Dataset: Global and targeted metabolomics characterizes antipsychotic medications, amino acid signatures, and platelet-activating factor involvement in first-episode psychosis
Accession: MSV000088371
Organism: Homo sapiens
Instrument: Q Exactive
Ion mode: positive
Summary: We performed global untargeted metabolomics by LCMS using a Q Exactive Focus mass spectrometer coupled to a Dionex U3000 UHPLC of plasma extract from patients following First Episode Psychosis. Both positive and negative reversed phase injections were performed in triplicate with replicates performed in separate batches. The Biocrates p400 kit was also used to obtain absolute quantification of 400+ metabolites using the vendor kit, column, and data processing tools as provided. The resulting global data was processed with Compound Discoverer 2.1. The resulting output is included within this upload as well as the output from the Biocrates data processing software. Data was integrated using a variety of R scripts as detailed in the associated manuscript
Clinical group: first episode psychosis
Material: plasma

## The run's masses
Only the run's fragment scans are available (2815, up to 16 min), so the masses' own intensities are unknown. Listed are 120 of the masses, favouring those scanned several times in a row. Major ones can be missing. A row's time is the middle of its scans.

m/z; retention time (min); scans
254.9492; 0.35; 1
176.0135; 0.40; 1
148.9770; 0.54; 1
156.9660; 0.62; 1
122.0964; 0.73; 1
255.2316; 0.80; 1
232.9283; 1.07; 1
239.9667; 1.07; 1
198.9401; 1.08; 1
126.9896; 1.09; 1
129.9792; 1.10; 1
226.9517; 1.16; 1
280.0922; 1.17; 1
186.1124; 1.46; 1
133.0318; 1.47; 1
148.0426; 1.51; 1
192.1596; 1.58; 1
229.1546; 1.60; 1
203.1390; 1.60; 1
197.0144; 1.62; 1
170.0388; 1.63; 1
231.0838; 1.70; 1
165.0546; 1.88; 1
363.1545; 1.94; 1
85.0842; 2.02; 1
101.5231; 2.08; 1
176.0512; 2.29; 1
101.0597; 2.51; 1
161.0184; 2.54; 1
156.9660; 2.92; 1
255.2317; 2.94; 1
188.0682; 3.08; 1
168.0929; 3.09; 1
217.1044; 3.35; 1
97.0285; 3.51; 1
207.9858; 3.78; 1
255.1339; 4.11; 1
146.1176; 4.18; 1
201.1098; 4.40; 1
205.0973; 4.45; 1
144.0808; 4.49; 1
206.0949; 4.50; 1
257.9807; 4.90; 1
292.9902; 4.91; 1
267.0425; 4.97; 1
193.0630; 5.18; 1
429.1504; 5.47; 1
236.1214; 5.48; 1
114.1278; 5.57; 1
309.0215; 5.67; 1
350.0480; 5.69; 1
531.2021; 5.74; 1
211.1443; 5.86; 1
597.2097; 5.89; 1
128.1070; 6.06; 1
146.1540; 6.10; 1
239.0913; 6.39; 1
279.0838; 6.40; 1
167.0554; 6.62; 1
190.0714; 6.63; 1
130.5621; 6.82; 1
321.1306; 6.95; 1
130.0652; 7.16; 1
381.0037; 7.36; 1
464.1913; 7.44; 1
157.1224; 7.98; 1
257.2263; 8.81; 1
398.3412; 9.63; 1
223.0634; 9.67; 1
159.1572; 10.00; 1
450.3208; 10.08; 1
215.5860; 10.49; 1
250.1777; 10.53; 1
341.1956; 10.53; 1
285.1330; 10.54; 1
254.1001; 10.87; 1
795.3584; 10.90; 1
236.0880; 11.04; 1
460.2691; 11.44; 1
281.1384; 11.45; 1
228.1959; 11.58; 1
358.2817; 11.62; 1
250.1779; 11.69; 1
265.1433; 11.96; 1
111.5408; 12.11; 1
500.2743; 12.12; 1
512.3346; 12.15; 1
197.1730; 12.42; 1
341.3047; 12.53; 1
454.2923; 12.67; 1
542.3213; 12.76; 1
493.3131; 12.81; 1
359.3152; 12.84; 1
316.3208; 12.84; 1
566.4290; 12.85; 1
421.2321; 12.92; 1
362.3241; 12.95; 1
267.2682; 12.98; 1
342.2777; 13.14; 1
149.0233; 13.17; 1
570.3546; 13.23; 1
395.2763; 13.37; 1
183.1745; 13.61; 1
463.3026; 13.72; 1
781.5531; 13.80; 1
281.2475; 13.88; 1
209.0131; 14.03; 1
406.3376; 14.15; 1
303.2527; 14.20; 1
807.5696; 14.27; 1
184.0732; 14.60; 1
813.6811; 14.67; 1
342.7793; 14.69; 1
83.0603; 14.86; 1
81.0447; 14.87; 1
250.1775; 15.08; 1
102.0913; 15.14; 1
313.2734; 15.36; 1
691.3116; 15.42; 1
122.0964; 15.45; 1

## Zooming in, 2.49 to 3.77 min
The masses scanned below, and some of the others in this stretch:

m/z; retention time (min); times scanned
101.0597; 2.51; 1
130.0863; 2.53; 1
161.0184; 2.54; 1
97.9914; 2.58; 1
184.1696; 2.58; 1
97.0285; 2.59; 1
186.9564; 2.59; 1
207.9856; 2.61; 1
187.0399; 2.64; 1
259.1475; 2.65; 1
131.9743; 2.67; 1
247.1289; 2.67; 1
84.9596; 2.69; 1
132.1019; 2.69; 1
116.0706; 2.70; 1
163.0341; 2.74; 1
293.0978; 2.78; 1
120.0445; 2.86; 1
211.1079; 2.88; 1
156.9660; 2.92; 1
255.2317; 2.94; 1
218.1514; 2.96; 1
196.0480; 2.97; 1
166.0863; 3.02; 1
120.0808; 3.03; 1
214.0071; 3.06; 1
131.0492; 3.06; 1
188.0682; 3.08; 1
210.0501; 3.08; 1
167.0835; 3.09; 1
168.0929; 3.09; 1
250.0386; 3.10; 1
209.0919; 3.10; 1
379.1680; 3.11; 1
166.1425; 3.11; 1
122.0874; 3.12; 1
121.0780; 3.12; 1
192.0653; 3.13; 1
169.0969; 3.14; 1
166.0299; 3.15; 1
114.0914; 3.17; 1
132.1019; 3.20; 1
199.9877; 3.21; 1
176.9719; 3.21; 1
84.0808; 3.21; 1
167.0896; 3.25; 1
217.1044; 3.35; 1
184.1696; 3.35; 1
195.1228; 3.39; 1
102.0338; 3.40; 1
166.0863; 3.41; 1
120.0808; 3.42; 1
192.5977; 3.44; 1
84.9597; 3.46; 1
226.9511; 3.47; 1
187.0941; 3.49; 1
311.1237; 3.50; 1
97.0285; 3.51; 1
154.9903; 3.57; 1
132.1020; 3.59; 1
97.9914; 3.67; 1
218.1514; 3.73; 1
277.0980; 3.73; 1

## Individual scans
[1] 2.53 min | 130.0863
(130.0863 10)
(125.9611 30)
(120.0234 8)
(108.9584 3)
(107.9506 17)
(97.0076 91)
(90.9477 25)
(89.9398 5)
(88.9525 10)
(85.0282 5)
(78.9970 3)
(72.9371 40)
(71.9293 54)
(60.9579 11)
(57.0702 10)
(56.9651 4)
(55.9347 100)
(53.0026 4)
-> Ion formula probably C6H12NO2+. Some main peaks are unassigned, so the spectrum may be mixed.

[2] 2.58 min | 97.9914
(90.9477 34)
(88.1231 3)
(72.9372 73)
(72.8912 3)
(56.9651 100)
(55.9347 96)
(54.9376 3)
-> Likely inorganic or metal-containing ion.

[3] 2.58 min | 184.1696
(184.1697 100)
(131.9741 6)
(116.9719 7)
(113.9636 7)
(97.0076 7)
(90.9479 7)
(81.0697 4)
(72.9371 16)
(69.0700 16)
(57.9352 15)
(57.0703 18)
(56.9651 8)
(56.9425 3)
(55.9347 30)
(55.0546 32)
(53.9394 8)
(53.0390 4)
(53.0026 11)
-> Composition C11H22NO+; not identified further.

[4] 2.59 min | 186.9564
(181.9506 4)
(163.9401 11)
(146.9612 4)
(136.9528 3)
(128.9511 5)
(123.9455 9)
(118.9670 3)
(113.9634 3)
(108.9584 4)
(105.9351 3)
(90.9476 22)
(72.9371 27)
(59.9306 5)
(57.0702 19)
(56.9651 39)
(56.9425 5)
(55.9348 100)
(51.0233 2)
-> Likely inorganic or metal-containing ion.

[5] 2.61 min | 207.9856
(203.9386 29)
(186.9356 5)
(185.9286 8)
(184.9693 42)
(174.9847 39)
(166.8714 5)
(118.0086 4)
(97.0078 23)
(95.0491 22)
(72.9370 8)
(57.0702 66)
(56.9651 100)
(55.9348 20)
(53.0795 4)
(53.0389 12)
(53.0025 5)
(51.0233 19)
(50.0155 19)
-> Unassigned.

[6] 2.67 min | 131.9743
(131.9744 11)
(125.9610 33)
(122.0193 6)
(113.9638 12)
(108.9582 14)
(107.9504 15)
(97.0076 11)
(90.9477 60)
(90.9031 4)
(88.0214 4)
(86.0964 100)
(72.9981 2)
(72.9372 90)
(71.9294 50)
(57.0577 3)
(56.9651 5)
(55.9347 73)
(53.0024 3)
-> Likely inorganic or metal-containing ion.

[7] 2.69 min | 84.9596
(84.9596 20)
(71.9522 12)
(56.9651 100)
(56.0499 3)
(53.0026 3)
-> Likely inorganic or metal-containing ion.

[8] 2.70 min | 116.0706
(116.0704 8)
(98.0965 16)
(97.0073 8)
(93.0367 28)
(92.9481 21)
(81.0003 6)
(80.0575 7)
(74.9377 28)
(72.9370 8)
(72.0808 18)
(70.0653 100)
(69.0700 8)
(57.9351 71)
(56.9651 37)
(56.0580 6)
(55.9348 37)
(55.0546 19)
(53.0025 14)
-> Likely formula C5H9NO2 ([M+H]+, ion C5H10NO2+).

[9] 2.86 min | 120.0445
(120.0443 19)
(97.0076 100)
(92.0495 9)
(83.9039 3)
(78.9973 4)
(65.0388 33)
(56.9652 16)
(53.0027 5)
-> Composition C7H6NO+; not identified further. Some main peaks are unassigned, so the spectrum may be mixed.

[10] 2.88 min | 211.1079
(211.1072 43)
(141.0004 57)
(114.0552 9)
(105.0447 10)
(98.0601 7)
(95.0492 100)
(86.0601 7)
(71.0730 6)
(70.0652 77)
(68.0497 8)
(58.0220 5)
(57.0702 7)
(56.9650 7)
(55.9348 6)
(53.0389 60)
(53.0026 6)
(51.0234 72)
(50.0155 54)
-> Ion formula probably C10H15N2O3+.
Annotated peaks: 50.0155 = C4H2+•; 51.0234 = C4H3+; 53.0026 = C3HO+; 53.0389 = C4H5+; 57.0702 = C4H9+; 68.0497 = C4H6N+; 70.0652 = C4H8N+; 86.0601 = C4H8NO+; 95.0492 = C6H7O+; 98.0601 = C5H8NO+; 105.0447 = C6H5N2+; 114.0552 = C5H8NO2+ (C5H7NO lost); 211.1072 = C10H15N2O3+ precursor

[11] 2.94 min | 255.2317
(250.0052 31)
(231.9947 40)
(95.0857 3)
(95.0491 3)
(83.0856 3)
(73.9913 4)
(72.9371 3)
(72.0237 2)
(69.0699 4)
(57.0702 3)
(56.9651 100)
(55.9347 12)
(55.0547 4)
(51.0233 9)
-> Ion formula probably C16H31O2+. This spectrum alone may not be enough to confirm it. Some main peaks are unassigned, so the spectrum may be mixed.

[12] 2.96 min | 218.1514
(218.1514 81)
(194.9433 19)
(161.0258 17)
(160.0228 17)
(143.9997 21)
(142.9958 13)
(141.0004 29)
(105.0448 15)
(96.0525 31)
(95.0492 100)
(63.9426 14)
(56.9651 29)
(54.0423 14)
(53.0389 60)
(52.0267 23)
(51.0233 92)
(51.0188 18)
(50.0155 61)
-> Likely formula C12H21NO ([M+Na]+, ion C12H21NNaO+). Another ion of the same compound would help confirm this.
Annotated peaks: 50.0155 = C4H2+•; 51.0233 = C4H3+; 53.0389 = C4H5+; 95.0492 = C6H7O+; 218.1514 = C12H21NNaO+ precursor

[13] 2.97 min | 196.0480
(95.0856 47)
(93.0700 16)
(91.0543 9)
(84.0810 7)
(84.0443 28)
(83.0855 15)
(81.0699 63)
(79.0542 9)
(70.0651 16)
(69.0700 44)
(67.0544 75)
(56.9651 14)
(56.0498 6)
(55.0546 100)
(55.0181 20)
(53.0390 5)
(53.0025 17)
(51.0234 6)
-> Small ions: 91.0543 C7H7+, 84.0443 C4H6NO+, 56.0498 C3H6N+, 55.0181 C3H3O+, 53.0390 C4H5+, 51.0234 C4H3+.

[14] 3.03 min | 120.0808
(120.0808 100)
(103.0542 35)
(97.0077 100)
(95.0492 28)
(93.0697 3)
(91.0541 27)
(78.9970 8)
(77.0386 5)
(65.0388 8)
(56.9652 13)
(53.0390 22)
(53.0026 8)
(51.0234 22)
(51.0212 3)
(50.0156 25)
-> Composition C8H10N+; not identified further. Possibly formed in the source.

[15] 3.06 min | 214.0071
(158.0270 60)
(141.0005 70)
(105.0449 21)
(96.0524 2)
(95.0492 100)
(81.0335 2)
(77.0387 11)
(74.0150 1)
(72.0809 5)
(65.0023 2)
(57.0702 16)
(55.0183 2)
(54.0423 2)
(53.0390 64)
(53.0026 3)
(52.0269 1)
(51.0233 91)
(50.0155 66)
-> Not annotated.

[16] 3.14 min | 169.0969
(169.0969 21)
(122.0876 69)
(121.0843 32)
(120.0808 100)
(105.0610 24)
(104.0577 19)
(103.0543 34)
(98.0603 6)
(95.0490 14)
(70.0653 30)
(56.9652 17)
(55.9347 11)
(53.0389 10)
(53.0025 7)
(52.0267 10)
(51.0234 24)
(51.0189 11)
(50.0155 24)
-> Ion formula probably C8H13N2O2+.

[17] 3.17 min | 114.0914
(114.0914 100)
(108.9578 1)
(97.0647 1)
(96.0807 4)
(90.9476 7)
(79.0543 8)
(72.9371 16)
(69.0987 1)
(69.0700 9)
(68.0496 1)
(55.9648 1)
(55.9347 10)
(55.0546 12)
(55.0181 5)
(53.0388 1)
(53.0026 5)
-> Composition C6H12NO+; not identified further.
Annotated peaks: 53.0026 = C3HO+; 53.0388 = C4H5+ (C2H7NO lost); 55.0181 = C3H3O+ (C3H9N lost); 55.0546 = C4H7+ (C2H5NO lost); 68.0496 = C4H6N+ (C2H6O lost); 69.0700 = C5H9+ (CH3NO lost); 79.0543 = C6H7+ (H2O + NH3 lost); 96.0807 = C6H10N+ (H2O lost); 97.0647 = C6H9O+ (NH3 lost); 114.0914 = C6H12NO+ precursor

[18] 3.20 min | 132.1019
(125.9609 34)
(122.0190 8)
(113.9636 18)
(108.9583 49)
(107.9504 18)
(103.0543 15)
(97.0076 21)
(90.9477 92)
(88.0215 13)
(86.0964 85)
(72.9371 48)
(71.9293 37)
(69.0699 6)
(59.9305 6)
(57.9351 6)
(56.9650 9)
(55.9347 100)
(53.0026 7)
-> Composition C6H14NO2+; not identified further. Some main peaks are unassigned, so the spectrum may be mixed.

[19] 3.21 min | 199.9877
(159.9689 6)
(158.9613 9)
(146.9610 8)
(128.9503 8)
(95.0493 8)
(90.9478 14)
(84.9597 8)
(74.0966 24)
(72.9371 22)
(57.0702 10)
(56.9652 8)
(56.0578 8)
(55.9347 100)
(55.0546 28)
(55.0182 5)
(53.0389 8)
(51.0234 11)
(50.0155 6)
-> Reads as iron adduct ion (FeC5H8N2O3+).

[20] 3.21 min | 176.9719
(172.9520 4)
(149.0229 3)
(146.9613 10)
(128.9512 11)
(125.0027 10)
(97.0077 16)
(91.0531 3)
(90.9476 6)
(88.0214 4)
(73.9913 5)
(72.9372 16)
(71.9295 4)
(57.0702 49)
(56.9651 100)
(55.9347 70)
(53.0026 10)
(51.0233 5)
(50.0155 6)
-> Likely inorganic or metal-containing ion.

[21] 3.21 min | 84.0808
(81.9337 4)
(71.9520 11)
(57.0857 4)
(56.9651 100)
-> Ion formula probably C5H10N+. Some main peaks are unassigned, so the spectrum may be mixed.

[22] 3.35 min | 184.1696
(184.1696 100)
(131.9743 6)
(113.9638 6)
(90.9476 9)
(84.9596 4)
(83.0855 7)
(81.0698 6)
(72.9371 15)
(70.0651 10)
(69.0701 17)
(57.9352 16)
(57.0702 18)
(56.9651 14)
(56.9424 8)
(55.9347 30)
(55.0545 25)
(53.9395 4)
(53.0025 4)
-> Likely formula C11H21NO ([M+H]+, ion C11H22NO+).

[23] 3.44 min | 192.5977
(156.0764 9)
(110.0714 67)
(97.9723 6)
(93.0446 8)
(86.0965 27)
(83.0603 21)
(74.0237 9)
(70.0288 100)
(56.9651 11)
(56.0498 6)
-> Not annotated.

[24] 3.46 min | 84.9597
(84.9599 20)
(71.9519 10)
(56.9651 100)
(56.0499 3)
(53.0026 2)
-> Likely inorganic or metal-containing ion.

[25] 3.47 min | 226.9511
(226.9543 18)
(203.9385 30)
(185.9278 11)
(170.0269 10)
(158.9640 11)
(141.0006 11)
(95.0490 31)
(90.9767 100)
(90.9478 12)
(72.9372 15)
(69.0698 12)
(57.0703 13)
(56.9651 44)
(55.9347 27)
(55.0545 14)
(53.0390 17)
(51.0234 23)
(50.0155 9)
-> Not annotated.

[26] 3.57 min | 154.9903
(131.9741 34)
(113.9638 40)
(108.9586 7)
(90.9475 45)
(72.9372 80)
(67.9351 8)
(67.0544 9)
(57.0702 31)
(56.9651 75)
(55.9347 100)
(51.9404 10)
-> Likely inorganic or metal-containing ion.

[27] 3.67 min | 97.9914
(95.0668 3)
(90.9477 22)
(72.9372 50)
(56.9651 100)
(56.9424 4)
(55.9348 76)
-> Likely inorganic or metal-containing ion.

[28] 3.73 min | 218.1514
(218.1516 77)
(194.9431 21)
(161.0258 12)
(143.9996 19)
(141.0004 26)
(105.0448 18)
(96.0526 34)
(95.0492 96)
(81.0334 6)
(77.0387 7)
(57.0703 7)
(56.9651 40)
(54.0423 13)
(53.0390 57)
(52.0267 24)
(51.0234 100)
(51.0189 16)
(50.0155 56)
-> Small ions: 95.0492 C6H7O+, 57.0703 C4H9+, 53.0390 C4H5+, 51.0234 C4H3+.

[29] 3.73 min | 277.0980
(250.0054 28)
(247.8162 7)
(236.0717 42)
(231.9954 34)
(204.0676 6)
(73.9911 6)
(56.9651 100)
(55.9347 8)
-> Reads as calcium adduct ion (CaC14H18N2Na+).

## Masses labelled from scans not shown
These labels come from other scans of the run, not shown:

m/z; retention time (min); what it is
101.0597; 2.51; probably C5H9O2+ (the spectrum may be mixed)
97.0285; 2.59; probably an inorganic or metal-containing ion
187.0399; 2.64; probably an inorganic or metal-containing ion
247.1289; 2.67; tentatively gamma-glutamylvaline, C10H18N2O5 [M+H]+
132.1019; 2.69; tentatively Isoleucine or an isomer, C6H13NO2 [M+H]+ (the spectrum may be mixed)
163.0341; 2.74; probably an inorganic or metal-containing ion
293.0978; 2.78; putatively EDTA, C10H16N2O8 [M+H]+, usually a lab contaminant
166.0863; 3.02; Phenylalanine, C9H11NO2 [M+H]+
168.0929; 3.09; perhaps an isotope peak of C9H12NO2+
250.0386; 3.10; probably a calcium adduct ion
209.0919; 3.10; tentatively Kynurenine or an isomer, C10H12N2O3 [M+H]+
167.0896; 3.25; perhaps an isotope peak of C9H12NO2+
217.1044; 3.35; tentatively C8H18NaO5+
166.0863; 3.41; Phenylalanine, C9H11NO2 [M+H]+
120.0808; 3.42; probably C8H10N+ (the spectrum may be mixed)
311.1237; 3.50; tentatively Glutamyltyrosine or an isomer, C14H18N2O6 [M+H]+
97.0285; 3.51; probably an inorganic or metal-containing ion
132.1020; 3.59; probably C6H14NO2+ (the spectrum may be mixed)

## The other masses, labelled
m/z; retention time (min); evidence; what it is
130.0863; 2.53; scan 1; tentatively C6H12NO2+ (the spectrum may be mixed)
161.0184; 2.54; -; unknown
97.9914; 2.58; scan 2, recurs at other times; probably an inorganic or metal-containing ion (perhaps background, or a peak's tail)
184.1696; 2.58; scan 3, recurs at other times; probably C11H22NO+ (perhaps background, or a peak's tail)
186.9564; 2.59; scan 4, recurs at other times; probably an inorganic or metal-containing ion (perhaps background, or a peak's tail)
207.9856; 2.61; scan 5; unknown
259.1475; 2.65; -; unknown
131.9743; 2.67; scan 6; probably an inorganic or metal-containing ion
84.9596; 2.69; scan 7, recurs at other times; probably an inorganic or metal-containing ion (perhaps background, or a peak's tail)
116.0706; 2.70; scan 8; probably C5H9NO2 [M+H]+
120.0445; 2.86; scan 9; probably C7H6NO+ (the spectrum may be mixed)
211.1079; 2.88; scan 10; tentatively C10H15N2O3+
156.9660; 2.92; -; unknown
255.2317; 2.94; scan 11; tentatively C16H31O2+ (the spectrum may be mixed)
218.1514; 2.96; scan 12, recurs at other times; probably C12H21NO [M+Na]+ (perhaps background, or a peak's tail)
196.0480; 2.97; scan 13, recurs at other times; unknown (perhaps background, or a peak's tail)
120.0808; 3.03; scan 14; probably C8H10N+
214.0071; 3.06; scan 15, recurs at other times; unknown (perhaps background, or a peak's tail)
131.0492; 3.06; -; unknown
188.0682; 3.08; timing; probably [M+Na]+ of the molecule that gives 166.0863 (Phenylalanine)
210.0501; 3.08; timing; probably [M+2Na-H]+ of the molecule that gives 166.0863 (Phenylalanine)
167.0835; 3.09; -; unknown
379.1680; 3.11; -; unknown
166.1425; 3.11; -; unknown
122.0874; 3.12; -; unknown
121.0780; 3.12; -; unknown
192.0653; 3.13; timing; probably [M+H-NH3]+ of the molecule that gives 209.0919 (tentatively Kynurenine or an isomer)
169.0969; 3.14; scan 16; tentatively C8H13N2O2+
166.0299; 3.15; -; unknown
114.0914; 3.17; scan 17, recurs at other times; C6H12NO+ (perhaps background, or a peak's tail)
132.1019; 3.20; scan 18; probably C6H14NO2+ (the spectrum may be mixed)
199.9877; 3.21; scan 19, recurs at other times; probably an iron adduct ion (perhaps background, or a peak's tail)
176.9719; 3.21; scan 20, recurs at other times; probably an inorganic or metal-containing ion (perhaps background, or a peak's tail)
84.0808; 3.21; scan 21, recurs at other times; tentatively C5H10N+ (the spectrum may be mixed) (perhaps background, or a peak's tail)
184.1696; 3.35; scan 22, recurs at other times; probably C11H21NO [M+H]+ (perhaps background, or a peak's tail)
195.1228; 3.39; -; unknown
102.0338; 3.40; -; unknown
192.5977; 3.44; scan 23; unknown
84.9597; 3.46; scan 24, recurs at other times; probably an inorganic or metal-containing ion (perhaps background, or a peak's tail)
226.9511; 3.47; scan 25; unknown
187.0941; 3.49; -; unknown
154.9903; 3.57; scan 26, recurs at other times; probably an inorganic or metal-containing ion (perhaps background, or a peak's tail)
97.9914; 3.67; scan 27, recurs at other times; probably an inorganic or metal-containing ion (perhaps background, or a peak's tail)
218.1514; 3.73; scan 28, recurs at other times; unknown (perhaps background, or a peak's tail)
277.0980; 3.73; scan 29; probably a calcium adduct ion

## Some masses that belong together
- At 3.02 min, 3 masses probably come from one molecule, Phenylalanine (C9H11NO2): 166.0863 [M+H]+, 188.0682 [M+Na]+ and 210.0501 [M+2Na-H]+.
- At 3.10 min, 2 masses probably come from one molecule, tentatively Kynurenine or an isomer (C10H12N2O3): 209.0919 [M+H]+ and 192.0653 [M+H-NH3]+.